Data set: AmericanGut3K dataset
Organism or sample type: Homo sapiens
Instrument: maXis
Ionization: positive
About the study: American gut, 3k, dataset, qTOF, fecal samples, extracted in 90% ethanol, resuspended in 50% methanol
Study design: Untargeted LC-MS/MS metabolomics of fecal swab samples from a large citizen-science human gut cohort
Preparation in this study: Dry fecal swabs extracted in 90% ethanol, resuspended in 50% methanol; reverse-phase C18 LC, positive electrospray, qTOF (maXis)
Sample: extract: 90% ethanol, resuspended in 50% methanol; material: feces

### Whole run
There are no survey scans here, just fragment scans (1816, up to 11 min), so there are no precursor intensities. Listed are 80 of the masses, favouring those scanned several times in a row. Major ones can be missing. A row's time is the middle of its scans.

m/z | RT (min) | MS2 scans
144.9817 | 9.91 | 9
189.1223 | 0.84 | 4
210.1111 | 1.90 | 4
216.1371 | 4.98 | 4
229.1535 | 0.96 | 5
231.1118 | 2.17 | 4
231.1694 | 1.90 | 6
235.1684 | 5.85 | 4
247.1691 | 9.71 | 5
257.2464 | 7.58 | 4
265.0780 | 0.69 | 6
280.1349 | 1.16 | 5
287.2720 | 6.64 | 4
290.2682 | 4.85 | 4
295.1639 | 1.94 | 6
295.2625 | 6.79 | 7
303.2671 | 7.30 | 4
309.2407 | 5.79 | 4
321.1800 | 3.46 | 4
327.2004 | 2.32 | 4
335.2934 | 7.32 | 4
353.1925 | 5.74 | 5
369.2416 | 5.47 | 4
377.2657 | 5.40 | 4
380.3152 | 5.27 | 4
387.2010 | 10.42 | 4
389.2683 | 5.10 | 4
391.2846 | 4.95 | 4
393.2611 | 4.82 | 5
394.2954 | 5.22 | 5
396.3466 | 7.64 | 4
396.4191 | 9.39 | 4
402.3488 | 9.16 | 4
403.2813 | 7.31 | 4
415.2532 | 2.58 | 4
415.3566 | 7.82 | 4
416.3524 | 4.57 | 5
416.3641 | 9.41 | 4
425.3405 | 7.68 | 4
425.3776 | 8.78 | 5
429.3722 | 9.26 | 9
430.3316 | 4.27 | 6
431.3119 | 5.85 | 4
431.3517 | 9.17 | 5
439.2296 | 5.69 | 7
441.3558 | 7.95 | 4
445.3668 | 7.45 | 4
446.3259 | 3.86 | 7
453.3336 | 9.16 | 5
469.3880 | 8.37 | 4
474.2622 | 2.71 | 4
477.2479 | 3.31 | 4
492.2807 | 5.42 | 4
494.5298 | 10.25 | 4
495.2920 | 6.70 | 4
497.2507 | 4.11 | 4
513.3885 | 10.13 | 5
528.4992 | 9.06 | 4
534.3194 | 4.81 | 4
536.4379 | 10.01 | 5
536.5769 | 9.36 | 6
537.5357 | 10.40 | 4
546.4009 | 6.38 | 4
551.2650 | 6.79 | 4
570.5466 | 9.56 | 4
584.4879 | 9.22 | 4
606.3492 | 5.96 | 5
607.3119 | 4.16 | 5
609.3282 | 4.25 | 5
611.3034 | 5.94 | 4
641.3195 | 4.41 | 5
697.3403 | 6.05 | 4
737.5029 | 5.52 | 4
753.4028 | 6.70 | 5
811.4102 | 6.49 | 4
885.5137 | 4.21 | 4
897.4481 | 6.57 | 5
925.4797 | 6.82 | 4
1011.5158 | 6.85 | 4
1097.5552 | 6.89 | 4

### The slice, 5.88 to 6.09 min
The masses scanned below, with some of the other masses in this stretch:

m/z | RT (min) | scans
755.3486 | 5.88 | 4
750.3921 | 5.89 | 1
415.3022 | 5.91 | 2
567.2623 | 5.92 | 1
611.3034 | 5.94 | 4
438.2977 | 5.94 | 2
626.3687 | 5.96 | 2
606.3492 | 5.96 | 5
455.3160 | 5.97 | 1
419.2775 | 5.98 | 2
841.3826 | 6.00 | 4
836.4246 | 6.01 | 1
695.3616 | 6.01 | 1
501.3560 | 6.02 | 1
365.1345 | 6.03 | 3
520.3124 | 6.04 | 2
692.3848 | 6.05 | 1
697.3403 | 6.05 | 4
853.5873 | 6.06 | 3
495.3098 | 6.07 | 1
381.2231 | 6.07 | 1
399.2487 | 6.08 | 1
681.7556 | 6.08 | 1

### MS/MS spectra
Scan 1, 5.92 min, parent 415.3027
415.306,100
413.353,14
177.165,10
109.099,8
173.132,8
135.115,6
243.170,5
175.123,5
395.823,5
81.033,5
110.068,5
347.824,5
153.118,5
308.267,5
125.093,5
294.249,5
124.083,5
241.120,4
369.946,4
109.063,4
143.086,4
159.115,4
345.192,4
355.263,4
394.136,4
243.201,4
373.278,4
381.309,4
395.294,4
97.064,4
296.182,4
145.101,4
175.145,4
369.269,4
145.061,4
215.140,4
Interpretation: Mass differences fit HF to 395.294. Fragments with one fitting formula: 173.132 C13H17+, 145.101 C11H13+, 143.086 C11H11+. Formula: undetermined. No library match.

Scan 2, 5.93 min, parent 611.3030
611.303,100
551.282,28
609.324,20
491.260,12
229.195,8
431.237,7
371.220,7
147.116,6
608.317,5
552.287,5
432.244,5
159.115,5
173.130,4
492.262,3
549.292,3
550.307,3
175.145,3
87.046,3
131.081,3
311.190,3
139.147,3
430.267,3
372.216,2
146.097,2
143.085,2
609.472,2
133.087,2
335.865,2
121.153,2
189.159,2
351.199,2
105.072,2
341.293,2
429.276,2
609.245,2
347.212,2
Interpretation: Mass differences fit C2H4O2 to 551.282, C6H12O6 to 431.237. Best ion formula, uncertain: C29H48NaO12+. This scan alone may not settle the call. (p = 0.81)

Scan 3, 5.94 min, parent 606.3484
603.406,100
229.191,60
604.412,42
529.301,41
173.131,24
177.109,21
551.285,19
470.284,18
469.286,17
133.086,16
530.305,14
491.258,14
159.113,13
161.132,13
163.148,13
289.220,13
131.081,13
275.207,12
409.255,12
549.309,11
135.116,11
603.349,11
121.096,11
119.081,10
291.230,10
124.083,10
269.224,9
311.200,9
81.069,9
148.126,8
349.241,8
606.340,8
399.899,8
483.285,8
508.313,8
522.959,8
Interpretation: Best ion formula, uncertain: C29H52NO12+. This scan alone may not settle the call. Much of the strong signal is not assigned to this ion.

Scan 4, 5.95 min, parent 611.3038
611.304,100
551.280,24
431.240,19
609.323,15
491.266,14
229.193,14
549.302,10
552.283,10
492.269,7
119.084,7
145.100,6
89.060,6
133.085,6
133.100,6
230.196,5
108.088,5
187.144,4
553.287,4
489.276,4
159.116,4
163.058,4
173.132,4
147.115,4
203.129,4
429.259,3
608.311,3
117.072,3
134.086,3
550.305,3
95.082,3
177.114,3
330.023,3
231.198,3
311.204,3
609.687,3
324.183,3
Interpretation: Mass differences fit C2H4O2 to 551.280, C6H12O6 to 431.240. Best ion formula, uncertain: C29H48NaO12+. This scan alone may not settle the call. (p = 0.83)

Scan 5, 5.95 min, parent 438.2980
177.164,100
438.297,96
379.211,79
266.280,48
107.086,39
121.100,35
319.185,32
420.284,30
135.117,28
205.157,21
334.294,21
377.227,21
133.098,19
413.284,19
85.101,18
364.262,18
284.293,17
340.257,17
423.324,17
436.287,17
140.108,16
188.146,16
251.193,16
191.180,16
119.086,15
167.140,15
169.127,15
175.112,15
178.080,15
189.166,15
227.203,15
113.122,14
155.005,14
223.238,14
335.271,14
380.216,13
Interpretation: Composition C21H45NO6P+; not identified further. This scan alone may not settle the call.

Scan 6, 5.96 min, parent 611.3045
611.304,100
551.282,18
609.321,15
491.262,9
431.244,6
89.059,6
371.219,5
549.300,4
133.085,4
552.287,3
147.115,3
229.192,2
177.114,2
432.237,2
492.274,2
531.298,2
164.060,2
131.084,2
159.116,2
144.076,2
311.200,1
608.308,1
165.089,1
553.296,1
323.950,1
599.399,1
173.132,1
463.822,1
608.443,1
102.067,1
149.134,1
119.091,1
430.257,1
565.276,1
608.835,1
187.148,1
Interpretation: Mass differences fit C2H4O2 to 551.282. Best ion formula, uncertain: C29H48NaO12+. This scan alone may not settle the call. (p = 0.88)

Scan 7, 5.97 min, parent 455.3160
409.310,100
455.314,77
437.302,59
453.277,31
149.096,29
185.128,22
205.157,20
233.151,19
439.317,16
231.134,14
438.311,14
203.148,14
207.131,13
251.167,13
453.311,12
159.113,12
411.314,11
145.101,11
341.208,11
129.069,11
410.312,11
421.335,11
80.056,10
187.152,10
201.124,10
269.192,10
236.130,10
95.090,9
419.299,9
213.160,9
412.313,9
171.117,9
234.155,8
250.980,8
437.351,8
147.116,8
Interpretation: Mass differences fit CH2O2 to 409.310. Assigned ions: 437.302 C29H41O3+, 409.310 C28H41O2+, 149.096 C10H13O+. Composition C29H43O4+; not identified further.

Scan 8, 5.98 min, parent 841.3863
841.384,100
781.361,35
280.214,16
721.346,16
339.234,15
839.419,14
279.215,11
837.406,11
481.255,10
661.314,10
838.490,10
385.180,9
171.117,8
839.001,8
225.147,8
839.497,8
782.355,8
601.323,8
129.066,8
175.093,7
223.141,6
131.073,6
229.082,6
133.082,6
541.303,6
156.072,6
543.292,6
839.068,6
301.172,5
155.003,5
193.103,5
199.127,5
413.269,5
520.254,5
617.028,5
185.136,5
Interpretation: Mass differences fit C2H4O2 to 781.361. Best ion formula, uncertain: C41H54N8NaO10+. This scan alone may not settle the call. (p = 0.79)

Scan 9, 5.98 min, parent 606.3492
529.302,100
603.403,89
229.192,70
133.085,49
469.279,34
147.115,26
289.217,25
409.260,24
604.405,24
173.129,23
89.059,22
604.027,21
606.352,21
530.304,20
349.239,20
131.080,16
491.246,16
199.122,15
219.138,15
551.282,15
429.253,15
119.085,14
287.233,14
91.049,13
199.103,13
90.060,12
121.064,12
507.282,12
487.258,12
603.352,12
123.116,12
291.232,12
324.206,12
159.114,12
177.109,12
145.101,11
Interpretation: Best ion formula, uncertain: C29H52NO12+. This scan alone may not settle the call.

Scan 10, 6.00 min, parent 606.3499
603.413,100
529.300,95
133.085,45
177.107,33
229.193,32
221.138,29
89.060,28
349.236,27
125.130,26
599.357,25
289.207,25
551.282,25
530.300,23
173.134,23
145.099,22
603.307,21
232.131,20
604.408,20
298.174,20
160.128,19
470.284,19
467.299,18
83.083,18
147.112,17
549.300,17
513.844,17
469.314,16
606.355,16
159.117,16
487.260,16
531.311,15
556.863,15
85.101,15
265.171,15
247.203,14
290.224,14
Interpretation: Best ion formula, uncertain: C29H52NO12+. This scan alone may not settle the call.

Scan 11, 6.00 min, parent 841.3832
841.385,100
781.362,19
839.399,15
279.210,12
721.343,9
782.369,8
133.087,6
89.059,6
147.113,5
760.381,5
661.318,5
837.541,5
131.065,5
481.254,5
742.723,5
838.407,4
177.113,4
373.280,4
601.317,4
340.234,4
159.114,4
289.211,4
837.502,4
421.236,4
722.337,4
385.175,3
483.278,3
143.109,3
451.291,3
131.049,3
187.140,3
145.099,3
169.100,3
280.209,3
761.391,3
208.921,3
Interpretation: Mass differences fit C2H4O2 to 781.362, C6H12O6 to 661.318. Best ion formula, uncertain: C41H54N8NaO10+. This scan alone may not settle the call. (p = 0.78)

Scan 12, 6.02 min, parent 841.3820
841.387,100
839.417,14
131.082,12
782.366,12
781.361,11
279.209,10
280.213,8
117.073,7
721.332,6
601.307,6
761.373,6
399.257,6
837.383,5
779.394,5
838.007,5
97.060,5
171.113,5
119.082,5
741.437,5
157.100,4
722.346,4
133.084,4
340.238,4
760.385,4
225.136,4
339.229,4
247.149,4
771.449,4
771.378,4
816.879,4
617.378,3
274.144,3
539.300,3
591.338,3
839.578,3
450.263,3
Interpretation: Mass differences fit C2H4O2 to 781.361. Best ion formula, uncertain: C41H54N8NaO10+. This scan alone may not settle the call. (p = 0.71)

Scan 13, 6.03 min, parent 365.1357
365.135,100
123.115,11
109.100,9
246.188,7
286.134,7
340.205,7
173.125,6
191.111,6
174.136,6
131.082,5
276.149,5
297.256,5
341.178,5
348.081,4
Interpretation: Best ion formula, uncertain: C20H22NaO5+. Another ion of the same compound would help confirm this.

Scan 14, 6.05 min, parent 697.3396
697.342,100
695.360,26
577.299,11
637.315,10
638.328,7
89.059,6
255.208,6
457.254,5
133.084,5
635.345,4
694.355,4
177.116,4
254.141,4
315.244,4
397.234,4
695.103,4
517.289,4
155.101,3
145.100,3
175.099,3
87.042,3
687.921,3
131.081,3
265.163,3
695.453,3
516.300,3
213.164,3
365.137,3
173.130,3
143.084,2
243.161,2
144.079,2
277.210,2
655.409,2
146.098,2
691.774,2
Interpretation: Mass differences fit C2H4O2 to 637.315. Best ion formula, uncertain: C33H54NaO14+. This scan alone may not settle the call.

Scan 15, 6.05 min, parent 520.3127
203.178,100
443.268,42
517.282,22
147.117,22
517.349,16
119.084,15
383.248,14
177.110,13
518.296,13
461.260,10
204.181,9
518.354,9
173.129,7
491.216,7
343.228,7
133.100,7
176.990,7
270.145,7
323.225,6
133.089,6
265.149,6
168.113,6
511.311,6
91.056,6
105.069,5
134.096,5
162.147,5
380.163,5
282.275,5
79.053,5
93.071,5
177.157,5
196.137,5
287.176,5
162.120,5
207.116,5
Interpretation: Composition C25H46NO10+; not identified further. This scan alone may not settle the call.

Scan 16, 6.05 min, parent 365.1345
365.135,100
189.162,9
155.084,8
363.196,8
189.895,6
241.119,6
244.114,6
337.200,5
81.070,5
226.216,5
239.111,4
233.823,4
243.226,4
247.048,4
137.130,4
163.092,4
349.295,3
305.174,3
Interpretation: Best ion formula, uncertain: C20H22NaO5+. Another ion of the same compound would help confirm this.

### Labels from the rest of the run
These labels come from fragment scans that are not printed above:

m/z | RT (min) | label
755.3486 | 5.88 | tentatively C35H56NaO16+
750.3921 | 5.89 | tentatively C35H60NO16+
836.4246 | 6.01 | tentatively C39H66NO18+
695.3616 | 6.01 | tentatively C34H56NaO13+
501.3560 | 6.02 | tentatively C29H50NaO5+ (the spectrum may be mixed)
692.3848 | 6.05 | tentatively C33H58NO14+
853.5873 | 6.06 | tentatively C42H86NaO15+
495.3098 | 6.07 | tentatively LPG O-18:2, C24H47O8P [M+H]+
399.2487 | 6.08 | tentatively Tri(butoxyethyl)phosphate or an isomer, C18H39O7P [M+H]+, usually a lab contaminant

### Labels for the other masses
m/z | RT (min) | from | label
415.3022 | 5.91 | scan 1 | unknown
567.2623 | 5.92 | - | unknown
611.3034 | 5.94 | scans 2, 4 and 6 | tentatively C29H48NaO12+
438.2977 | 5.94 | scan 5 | probably C21H45NO6P+
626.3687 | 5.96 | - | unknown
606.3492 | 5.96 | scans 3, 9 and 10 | tentatively C29H52NO12+ (the spectrum may be mixed)
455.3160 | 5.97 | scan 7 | probably C29H43O4+
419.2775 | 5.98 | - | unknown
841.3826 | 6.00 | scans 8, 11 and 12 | tentatively C41H54N8NaO10+
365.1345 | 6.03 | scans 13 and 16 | tentatively C20H22NaO5+
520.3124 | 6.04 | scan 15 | probably C25H46NO10+
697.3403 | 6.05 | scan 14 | tentatively C33H54NaO14+
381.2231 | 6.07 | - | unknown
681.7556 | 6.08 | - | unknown